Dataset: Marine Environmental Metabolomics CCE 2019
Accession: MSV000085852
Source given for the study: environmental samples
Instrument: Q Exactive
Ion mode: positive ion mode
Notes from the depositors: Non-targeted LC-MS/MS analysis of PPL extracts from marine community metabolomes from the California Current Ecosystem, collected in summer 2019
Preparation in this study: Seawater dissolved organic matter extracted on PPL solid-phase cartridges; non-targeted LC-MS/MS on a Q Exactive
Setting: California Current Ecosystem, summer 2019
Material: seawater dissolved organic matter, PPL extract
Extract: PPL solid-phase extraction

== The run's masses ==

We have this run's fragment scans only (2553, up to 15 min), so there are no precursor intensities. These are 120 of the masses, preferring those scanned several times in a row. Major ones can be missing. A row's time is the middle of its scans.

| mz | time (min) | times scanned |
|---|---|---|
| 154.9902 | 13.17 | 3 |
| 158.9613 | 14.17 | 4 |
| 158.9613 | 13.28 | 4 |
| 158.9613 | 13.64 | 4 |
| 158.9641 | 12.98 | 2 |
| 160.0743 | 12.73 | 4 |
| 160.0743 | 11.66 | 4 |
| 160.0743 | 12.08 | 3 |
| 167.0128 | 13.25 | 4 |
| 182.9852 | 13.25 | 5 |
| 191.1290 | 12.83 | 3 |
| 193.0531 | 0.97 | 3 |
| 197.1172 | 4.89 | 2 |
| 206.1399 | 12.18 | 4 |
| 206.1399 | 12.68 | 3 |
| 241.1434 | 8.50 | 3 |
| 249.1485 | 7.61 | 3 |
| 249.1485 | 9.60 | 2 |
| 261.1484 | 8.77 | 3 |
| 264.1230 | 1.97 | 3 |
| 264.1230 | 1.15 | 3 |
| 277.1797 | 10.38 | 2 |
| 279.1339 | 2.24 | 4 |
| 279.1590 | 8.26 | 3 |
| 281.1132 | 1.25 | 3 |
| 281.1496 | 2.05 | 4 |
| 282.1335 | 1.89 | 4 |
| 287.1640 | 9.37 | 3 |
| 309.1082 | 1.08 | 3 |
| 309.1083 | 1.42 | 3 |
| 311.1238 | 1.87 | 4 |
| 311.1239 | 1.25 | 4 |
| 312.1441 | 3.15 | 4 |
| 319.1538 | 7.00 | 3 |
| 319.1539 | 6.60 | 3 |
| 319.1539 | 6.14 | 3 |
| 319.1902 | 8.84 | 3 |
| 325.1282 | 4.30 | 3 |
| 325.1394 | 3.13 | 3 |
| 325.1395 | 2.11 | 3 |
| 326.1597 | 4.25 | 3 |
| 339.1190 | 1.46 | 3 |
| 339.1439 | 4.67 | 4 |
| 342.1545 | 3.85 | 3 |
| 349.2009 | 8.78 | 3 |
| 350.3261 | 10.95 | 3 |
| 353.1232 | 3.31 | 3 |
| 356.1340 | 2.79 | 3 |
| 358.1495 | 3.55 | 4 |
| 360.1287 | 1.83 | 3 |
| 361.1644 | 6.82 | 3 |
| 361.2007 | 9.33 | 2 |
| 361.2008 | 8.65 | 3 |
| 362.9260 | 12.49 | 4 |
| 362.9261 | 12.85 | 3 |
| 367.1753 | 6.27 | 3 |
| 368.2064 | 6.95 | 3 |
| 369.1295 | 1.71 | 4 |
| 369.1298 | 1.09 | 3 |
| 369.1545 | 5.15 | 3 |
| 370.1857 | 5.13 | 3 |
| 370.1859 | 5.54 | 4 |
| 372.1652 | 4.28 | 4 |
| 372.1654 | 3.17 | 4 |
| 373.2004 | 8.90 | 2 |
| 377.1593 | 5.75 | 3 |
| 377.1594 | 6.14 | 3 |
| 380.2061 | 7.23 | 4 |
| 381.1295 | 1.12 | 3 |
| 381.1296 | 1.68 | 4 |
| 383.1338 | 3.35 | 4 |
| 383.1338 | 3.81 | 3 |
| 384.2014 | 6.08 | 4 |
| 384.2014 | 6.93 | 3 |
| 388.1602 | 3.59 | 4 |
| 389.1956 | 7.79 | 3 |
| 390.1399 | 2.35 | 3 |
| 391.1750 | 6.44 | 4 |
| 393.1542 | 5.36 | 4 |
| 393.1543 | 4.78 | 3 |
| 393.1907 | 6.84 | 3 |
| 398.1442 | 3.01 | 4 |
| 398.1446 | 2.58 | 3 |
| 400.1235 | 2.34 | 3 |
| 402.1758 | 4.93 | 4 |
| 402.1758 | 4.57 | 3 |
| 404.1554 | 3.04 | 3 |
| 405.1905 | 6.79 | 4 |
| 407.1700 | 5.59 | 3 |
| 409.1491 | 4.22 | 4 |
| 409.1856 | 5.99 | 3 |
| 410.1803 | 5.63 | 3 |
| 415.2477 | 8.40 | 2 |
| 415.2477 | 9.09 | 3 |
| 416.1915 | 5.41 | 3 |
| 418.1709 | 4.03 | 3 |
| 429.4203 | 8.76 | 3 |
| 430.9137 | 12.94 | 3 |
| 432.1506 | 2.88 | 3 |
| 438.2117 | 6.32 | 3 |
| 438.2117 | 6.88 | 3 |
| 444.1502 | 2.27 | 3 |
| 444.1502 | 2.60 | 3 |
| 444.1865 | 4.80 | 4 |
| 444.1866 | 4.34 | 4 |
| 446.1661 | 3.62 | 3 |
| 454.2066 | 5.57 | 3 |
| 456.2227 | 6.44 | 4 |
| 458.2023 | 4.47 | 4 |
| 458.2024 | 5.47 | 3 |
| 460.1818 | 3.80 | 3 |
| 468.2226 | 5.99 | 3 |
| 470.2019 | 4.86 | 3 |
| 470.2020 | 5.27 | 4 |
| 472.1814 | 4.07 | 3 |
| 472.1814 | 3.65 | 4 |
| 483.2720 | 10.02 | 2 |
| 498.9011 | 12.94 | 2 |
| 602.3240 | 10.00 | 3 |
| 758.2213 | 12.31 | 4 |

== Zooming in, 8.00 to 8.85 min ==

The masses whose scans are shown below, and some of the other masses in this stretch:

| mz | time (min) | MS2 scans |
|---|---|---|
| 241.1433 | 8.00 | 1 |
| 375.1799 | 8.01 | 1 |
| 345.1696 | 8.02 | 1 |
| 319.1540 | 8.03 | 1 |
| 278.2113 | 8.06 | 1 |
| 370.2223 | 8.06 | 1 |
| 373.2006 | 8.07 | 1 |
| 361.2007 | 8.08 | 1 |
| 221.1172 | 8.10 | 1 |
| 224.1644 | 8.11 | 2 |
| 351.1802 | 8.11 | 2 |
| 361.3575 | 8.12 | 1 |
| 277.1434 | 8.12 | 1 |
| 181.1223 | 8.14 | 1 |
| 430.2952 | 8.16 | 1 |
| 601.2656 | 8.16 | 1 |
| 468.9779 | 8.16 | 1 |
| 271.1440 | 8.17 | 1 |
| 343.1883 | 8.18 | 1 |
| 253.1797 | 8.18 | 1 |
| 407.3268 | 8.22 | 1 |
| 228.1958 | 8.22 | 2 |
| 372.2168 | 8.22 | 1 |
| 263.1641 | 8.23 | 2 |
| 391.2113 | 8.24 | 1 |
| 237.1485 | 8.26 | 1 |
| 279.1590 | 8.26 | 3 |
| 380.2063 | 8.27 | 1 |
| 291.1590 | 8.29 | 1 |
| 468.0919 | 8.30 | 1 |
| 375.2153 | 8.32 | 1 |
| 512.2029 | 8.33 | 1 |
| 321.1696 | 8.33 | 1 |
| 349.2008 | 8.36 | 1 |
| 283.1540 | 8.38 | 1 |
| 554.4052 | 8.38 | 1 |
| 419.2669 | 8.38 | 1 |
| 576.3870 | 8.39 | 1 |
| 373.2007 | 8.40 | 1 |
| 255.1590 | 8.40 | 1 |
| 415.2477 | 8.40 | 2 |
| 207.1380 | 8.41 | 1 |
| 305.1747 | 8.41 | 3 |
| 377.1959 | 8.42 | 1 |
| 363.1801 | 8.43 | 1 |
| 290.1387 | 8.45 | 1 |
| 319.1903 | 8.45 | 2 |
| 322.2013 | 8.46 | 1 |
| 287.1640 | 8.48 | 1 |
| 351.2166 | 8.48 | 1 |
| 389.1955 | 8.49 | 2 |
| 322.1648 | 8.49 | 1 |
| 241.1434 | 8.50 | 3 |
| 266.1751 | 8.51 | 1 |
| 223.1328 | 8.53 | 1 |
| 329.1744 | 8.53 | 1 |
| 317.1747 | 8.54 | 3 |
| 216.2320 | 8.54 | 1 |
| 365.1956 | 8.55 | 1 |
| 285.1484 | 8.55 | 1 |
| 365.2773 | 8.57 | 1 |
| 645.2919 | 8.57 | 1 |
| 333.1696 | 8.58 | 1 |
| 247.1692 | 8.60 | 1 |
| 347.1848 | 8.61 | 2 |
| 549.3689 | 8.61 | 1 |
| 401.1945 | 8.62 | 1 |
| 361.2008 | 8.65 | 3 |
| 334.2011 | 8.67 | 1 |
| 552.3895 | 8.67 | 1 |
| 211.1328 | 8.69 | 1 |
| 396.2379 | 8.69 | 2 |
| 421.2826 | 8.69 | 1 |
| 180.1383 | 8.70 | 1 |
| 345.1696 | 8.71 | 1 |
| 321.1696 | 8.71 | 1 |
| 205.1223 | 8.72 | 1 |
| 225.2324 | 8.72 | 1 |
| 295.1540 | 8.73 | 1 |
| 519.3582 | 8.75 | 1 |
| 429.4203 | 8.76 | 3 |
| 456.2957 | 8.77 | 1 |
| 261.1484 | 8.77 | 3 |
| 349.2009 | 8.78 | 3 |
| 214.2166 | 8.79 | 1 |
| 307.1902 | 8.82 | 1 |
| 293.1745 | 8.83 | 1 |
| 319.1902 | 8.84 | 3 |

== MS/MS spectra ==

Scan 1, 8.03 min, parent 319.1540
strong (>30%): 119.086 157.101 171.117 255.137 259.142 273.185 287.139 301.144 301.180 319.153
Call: Assigned ions: 301.144 C18H21O4+, 171.117 C13H15+. The ion is C18H23O5+.

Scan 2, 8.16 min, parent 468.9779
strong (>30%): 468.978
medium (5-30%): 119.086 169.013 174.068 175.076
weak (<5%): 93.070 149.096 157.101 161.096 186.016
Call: By mass alone: 149.096 C10H13O+, 119.086 C9H11+, 93.070 C7H9+.

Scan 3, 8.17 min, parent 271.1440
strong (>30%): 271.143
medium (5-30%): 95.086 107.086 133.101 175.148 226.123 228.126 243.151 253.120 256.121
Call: C16H19N2O2+; most likely C16H18N2O2 as [M+H]+. No structure assigned. A better scan would help confirm this.

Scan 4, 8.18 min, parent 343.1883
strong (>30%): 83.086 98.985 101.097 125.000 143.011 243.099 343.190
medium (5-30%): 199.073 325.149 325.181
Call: Peaks explained: 243.099 C8H20O6P+, 143.011 C2H8O5P+, 98.985 H4O4P+, 83.086 C6H11+. [M+H]+ of C14H31O7P; a weak lead is bis(2-butoxyethyl) 2-hydroxyethyl phosphate, CCCCOCCOP(=O)(OCCO)OCCOCCCC or something close to it.
Ranked candidates for C14H31O7P [M+H]+:
  bis(2-butoxyethyl) 2-hydroxyethyl phosphate, CCCCOCCOP(=O)(OCCO)OCCOCCCC (0.23)
  none of these (0.77)

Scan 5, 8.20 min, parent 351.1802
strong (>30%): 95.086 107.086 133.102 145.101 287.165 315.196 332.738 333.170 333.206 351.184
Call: C19H27O6+; most likely C19H26O6 as [M+H]+. No structure assigned.

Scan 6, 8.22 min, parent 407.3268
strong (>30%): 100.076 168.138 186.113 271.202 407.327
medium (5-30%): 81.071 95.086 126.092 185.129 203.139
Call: Assigned product ions: 271.202 C14H27N2O3+, 186.113 C9H16NO3+, 168.138 C10H18NO+, 100.076 C5H10NO+. C24H43N2O3+; most likely C24H42N2O3 as [M+H]+. No structure assigned.

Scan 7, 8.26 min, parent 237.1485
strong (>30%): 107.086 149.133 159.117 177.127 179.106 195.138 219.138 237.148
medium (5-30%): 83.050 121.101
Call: Peaks explained: 219.138 C14H19O2+, 195.138 C12H19O2+, 179.106 C11H15O2+, 177.127 C12H17O+, 159.117 C12H15+, 107.086 C8H11+. C14H21O3+; most likely C14H20O3 as [M+H]+. No structure assigned.
Ranked candidates for C14H20O3 [M+H]+:
  CC(=O)C=C(C)C12OOC(C=C1C)CC2(C)C (0.25)
  CC(=O)C=C(C)C12OC1(C)C1OC1CC2(C)C (0.06)
  none of these (0.69)

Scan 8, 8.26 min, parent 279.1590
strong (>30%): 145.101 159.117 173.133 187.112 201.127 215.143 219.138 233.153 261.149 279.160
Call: Peaks explained: 261.149 C16H21O3+, 233.153 C15H21O2+, 219.138 C14H19O2+, 173.133 C13H17+. C16H23O4+; most likely C16H22O4 as [M+H]+. No structure assigned.

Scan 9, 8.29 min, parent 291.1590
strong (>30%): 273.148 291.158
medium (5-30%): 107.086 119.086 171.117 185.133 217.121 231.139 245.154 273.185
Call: Mass differences fit H2O to 273.148, CH2O2 to 245.154, C2H4O2 to 231.139. By mass alone: 171.117 C13H15+, 119.086 C9H11+, 107.086 C8H11+.

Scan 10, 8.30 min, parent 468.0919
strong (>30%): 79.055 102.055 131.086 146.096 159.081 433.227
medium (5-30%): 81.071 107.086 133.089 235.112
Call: By mass alone: 146.096 C10H12N+, 131.086 C10H11+, 107.086 C8H11+, 102.055 C4H8NO2+, 81.071 C6H9+.

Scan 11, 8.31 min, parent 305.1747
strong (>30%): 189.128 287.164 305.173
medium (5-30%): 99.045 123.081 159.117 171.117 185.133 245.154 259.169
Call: Mass differences fit H2O to 287.164, CH2O2 to 259.169, C2H4O2 to 245.154, C6H10O4 to 159.117. By mass alone: 171.117 C13H15+, 159.117 C12H15+, 123.081 C8H11O+, 99.045 C5H7O2+.

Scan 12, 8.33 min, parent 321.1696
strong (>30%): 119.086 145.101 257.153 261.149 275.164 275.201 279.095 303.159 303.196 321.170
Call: Assigned ions: 303.159 C18H23O4+, 275.164 C17H23O3+, 119.086 C9H11+. C18H25O5+; most likely C18H24O5 as [M+H]+. No structure assigned.

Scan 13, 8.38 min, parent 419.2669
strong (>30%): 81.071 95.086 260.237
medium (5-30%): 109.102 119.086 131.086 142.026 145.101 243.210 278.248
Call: Fragment formulas: 260.237 C18H30N+, 81.071 C6H9+. C20H40N2O5P+; most likely C20H39N2O5P as [M+H]+. No structure assigned. Class: Organic phosphoric acids and derivatives.
Ranked candidates for C20H39N2O5P [M+H]+:
  CCCCCCCC=CC=CCCC=CC(O)C(N)COP(=O)(O)OCCN (in silico) (0.18)
  none of these (0.82)

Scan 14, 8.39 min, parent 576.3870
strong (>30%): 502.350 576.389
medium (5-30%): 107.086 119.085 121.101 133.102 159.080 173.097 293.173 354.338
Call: Peaks explained: 121.101 C9H13+, 119.085 C9H11+. Ion formula probably C31H55NNaO7+.
Ranked candidates for C31H55NO7 [M+Na]+:
  CCC(=O)OC(CC(OC)C(C)CCC(OC(=O)C(C)C)C(C)C(OC)C(C)C=CN1CCCC1=O)C(C)C (0.20)
  CCC(=O)OC(CC(OC)C(C)CCC(OC(=O)C1CCCC1)C(C)C(OC)C(C)C=CN(C)C=O)C(C)C (0.18)
  CCC(=O)OC(CC(OC)C(C)CCC(OC(=O)C(C)C)C(C)C(OC)C(C)C=CN(C=O)C1CC1)C(C)C (0.04)
  none of these (0.58)

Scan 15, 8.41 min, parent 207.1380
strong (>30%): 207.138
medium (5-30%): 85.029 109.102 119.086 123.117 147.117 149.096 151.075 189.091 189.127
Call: Assigned ions: 149.096 C10H13O+, 123.117 C9H15+, 109.102 C8H13+, 85.029 C4H5O2+. The ion is C13H19O2+.

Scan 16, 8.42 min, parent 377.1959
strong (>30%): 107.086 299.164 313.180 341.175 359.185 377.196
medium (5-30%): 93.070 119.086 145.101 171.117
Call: Fragments: 341.175 C21H25O4+, 299.164 C19H23O3+. C21H29O6+; most likely C21H28O6 as [M+H]+. No structure assigned. Class: Prenol lipids.

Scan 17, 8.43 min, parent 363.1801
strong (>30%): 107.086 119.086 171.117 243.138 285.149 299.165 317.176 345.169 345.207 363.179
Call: Assigned ions: 285.149 C18H21O3+, 107.086 C8H11+. C20H27O6+; most likely C20H26O6 as [M+H]+. No structure assigned.

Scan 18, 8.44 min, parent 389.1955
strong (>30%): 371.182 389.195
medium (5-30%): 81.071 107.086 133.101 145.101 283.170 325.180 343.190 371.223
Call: Assigned ions: 325.180 C21H25O3+, 107.086 C8H11+. C22H29O6+; most likely C22H28O6 as [M+H]+. No structure assigned.

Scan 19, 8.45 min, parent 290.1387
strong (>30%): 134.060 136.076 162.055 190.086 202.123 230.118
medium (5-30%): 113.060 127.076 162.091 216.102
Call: The ion is C16H20NO4+.

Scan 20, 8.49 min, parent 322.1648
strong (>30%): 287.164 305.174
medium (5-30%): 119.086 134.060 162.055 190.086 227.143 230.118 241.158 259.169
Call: Fragments: 230.118 C14H16NO2+, 227.143 C16H19O+, 190.086 C11H12NO2+, 162.055 C9H8NO2+, 134.060 C8H8NO+, 119.086 C9H11+. Ion formula probably C17H24NO5+. Some main peaks are unassigned, so the spectrum may be mixed.

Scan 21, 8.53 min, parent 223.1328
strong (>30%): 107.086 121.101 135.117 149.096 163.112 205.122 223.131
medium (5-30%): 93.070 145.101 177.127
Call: Fragments: 205.122 C13H17O2+, 163.112 C11H15O+, 149.096 C10H13O+, 135.117 C10H15+, 121.101 C9H13+, 107.086 C8H11+. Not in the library, but it fragments like Eremofortin B (CC(C)=C1CC2(C)C(=CC1=O)C1OC1C(O)C2C) offset by -26.0157 = -C2H2. Ion C13H19O3+, neutral C13H18O3. The scaffold is a hypothesis.

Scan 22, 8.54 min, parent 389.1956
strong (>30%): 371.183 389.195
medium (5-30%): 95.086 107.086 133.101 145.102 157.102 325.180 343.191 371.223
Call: Peaks explained: 107.086 C8H11+, 95.086 C7H11+. The ion is C22H29O6+.

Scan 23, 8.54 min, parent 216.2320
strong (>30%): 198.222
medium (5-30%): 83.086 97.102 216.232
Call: A weak lead: SPB 13:0;O, C13H29NO, [M+H]+.

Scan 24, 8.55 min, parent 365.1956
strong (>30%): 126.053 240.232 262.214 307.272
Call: The ion is C20H29O6+. A better scan would help confirm this.

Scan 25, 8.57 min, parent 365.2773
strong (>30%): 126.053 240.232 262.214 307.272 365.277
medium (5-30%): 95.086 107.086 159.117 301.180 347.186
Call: Fragments: 307.272 C17H36N2NaO+, 262.214 C15H29NNaO+, 240.232 C15H30NO+, 159.117 C12H15+, 126.053 C4H9NNaO2+, 107.086 C8H11+. [M+Na]+ of C19H38N2O3; probably Lauramidopropyl betaine, CCCCCCCCCCCC(=O)NCCC[N+](C)(C)CC(=O)[O-] or a near isomer. Class: Carboxylic acids and derivatives.

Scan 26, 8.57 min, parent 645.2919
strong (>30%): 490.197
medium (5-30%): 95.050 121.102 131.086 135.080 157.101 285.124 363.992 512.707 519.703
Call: By mass alone: 131.086 C10H11+, 121.102 C9H13+, 95.050 C6H7O+.

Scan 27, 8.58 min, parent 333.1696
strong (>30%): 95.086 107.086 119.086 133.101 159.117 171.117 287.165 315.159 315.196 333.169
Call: Assigned ions: 315.159 C19H23O4+, 287.165 C18H23O3+, 171.117 C13H15+. The ion is C19H25O5+.

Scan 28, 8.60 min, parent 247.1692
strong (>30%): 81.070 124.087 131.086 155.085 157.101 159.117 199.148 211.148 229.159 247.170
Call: Assigned product ions: 211.148 C16H19+, 159.117 C12H15+, 131.086 C10H11+, 81.070 C6H9+. The ion is C16H23O2+.

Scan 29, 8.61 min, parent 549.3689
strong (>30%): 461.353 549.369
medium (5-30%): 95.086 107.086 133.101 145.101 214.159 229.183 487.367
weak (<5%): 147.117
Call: Candidate ion formulas, none certain: C34H49N2O4+, score 0.79. Under C34H49N2O4+: fragment formulas: 461.353 C31H45N2O+, 214.159 C15H20N+.

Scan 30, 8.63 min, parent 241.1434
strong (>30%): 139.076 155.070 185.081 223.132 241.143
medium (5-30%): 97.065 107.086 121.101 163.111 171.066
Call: Fragment formulas: 185.081 C9H13O4+, 163.111 C11H15O+, 155.070 C8H11O3+, 139.076 C8H11O2+, 121.101 C9H13+, 97.065 C6H9O+. C13H21O4+; most likely C13H20O4 as [M+H]+. No structure assigned.

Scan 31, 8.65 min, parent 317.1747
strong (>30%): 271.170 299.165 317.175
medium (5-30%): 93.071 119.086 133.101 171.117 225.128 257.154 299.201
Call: Assigned ions: 299.165 C19H23O3+, 271.170 C18H23O2+, 257.154 C17H21O2+, 171.117 C13H15+, 119.086 C9H11+, 93.071 C7H9+. C19H25O4+; most likely C19H24O4 as [M+H]+. No structure assigned.

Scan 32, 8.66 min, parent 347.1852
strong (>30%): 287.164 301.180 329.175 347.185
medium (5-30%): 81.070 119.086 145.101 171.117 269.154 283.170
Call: Mass differences fit H2O to 329.175, CH2O2 to 301.180, C2H4O2 to 287.164, CH2O2 + H2O to 283.170. By mass alone: 171.117 C13H15+, 119.086 C9H11+, 81.070 C6H9+.

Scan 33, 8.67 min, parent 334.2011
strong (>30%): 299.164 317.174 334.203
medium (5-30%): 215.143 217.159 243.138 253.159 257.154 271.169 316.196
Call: Peaks explained: 243.138 C16H19O2+, 217.159 C15H21O+. C19H28NO4+; most likely C19H24O4 as [M+NH4]+. No structure assigned.

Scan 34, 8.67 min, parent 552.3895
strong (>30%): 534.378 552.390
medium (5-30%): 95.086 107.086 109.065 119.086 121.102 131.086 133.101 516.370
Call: Fragments: 516.370 C31H50NO5+, 131.086 C10H11+, 121.102 C9H13+, 119.086 C9H11+, 109.065 C7H9O+, 95.086 C7H11+. C31H54NO7+; most likely C31H53NO7 as [M+H]+. No structure assigned.

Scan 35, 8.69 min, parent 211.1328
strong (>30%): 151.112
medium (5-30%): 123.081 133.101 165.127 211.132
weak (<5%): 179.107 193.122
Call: Fragments: 179.107 C11H15O2+, 165.127 C11H17O+, 151.112 C10H15O+, 123.081 C8H11O+. C12H19O3+; most likely C12H18O3 as [M+H]+. No structure assigned.
Ranked candidates for C12H18O3 [M+H]+:
  Jasmonic acid, CCC=CCC1C(=O)CCC1CC(=O)O (0.21)
  CCCc1oc(CCC(=O)O)c(C)c1C (in silico) (0.09)
  none of these (0.70)

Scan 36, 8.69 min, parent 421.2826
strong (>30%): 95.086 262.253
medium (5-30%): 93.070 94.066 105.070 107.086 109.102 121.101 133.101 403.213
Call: Ion formula probably C20H42N2O5P+. A better scan would help confirm this.

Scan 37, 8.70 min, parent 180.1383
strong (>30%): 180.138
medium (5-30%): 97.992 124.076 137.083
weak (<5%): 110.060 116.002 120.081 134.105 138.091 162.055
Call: The ion is C11H18NO+.

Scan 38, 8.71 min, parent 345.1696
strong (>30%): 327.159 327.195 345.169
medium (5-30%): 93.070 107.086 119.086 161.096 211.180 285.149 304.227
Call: Assigned ions: 285.149 C18H21O3+, 107.086 C8H11+. The ion is C20H25O5+.

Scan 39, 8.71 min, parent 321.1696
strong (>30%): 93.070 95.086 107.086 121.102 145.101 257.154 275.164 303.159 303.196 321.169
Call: Fragments: 303.159 C18H23O4+, 275.164 C17H23O3+, 257.154 C17H21O2+. C18H25O5+; most likely C18H24O5 as [M+H]+. No structure assigned.

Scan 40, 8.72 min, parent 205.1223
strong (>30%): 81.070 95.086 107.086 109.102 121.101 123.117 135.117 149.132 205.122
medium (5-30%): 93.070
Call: Fragment formulas: 109.102 C8H13+, 95.086 C7H11+. The ion is C13H17O2+.

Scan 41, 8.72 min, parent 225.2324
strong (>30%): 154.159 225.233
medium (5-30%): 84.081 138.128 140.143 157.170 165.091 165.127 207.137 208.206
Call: Peaks explained: 154.159 C10H20N+, 140.143 C9H18N+, 138.128 C9H16N+, 84.081 C5H10N+. C14H29N2+; most likely C14H28N2 as [M+H]+. No structure assigned.

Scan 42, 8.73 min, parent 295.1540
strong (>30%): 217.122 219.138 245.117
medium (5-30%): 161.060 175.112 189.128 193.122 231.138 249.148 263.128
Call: Assigned ions: 245.117 C15H17O3+, 219.138 C14H19O2+, 217.122 C14H17O2+. C16H23O5+; most likely C16H22O5 as [M+H]+. No structure assigned.

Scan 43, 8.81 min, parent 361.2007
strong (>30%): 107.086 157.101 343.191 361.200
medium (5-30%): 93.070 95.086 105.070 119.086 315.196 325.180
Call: Fragment formulas: 343.191 C21H27O4+, 107.086 C8H11+. The ion is C21H29O5+.

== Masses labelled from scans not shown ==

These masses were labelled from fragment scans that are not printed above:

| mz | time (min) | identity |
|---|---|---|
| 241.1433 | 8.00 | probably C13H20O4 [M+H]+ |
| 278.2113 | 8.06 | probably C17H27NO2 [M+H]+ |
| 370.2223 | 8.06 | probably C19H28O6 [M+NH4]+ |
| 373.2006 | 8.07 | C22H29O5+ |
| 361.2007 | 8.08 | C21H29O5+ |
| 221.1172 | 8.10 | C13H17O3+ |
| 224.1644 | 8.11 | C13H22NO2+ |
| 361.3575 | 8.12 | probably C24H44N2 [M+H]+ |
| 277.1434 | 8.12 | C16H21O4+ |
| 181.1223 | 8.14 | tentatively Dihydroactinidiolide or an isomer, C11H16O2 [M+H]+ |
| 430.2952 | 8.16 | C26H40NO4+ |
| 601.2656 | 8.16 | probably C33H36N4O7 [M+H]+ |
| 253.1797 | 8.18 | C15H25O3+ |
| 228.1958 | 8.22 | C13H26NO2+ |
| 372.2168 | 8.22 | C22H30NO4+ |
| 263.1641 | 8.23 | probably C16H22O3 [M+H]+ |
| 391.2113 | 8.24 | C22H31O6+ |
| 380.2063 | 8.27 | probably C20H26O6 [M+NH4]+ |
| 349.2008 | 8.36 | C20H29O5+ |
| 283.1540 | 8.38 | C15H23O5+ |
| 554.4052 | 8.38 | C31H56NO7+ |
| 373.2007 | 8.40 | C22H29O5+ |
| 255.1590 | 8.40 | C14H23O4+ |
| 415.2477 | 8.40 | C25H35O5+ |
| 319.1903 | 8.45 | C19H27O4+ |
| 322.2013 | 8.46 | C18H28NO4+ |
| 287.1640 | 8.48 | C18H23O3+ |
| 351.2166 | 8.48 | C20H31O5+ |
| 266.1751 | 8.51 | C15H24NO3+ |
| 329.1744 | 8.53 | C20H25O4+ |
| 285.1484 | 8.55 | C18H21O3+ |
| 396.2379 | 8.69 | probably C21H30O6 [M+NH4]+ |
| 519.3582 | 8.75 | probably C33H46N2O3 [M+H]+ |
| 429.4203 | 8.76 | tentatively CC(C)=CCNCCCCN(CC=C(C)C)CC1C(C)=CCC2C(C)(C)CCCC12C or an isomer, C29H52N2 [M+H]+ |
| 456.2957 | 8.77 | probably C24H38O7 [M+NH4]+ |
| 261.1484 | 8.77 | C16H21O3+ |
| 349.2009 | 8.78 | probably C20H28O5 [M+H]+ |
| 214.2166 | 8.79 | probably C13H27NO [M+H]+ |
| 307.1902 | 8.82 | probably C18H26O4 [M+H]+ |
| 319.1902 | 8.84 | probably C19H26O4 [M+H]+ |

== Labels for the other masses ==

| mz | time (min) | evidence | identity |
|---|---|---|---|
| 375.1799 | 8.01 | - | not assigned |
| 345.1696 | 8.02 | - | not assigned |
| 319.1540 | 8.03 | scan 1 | C18H23O5+ |
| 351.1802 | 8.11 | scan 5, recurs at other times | probably C19H26O6 [M+H]+ (perhaps background, or a peak's tail) |
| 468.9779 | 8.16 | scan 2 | not assigned |
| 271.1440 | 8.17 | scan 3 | probably C16H18N2O2 [M+H]+ |
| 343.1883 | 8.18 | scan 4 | tentatively bis(2-butoxyethyl) 2-hydroxyethyl phosphate or an isomer, C14H31O7P [M+H]+, usually a lab contaminant |
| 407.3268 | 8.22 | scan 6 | probably C24H42N2O3 [M+H]+ |
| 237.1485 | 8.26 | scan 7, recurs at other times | probably C14H20O3 [M+H]+ (perhaps background, or a peak's tail) |
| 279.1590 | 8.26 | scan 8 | probably C16H22O4 [M+H]+ |
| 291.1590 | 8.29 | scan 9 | not assigned |
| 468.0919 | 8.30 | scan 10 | not assigned |
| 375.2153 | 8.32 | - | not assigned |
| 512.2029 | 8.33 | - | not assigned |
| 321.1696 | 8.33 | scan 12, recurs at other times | probably C18H24O5 [M+H]+ (perhaps background, or a peak's tail) |
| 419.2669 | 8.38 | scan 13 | probably C20H39N2O5P [M+H]+ |
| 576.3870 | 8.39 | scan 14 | tentatively C31H55NNaO7+ |
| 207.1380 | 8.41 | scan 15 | C13H19O2+ |
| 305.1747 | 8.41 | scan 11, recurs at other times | not assigned (perhaps background, or a peak's tail) |
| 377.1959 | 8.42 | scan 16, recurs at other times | probably C21H28O6 [M+H]+ (perhaps background, or a peak's tail) |
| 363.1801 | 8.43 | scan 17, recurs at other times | probably C20H26O6 [M+H]+ (perhaps background, or a peak's tail) |
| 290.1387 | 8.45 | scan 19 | C16H20NO4+ |
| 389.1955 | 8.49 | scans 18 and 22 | probably C22H28O6 [M+H]+ |
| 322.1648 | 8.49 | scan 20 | tentatively C17H24NO5+ (the spectrum may be mixed) |
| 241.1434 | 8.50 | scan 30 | probably C13H20O4 [M+H]+ |
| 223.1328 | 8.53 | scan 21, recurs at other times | C13H19O3+ (perhaps background, or a peak's tail) |
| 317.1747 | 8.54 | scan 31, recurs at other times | probably C19H24O4 [M+H]+ (perhaps background, or a peak's tail) |
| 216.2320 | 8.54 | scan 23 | tentatively SPB 13:0;O, C13H29NO [M+H]+ |
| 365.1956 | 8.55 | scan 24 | probably C20H29O6+ |
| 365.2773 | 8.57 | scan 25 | likely Lauramidopropyl betaine or an isomer, C19H38N2O3 [M+Na]+, usually a lab contaminant |
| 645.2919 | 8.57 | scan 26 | not assigned |
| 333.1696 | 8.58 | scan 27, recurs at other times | C19H25O5+ (perhaps background, or a peak's tail) |
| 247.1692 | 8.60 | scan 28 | C16H23O2+ |
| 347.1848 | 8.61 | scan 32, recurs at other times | not assigned (perhaps background, or a peak's tail) |
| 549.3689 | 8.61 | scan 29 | not assigned |
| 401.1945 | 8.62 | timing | probably [M+Na]+ of the molecule that gives 396.2379 (C21H30O6) |
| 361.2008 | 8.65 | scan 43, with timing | probably [M+H-H2O]+ of the molecule that gives 396.2379 (C21H30O6) |
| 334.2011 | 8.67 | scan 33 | probably C19H24O4 [M+NH4]+ |
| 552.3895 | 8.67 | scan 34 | probably C31H53NO7 [M+H]+ |
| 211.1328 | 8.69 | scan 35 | probably C12H18O3 [M+H]+ |
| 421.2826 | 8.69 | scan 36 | tentatively C20H42N2O5P+ |
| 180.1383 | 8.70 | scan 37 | C11H18NO+ |
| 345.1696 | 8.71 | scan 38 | C20H25O5+ |
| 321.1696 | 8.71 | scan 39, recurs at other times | probably C18H24O5 [M+H]+ (perhaps background, or a peak's tail) |
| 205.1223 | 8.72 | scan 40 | C13H17O2+ |
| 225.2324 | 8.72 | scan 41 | probably C14H28N2 [M+H]+ |
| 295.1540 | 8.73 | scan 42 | probably C16H22O5 [M+H]+ |
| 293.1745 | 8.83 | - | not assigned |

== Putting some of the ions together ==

- At 8.69 min, 3 masses probably come from one molecule, C21H30O6: 396.2379 [M+NH4]+, 401.1945 [M+Na]+ and 361.2008 [M+H-H2O]+.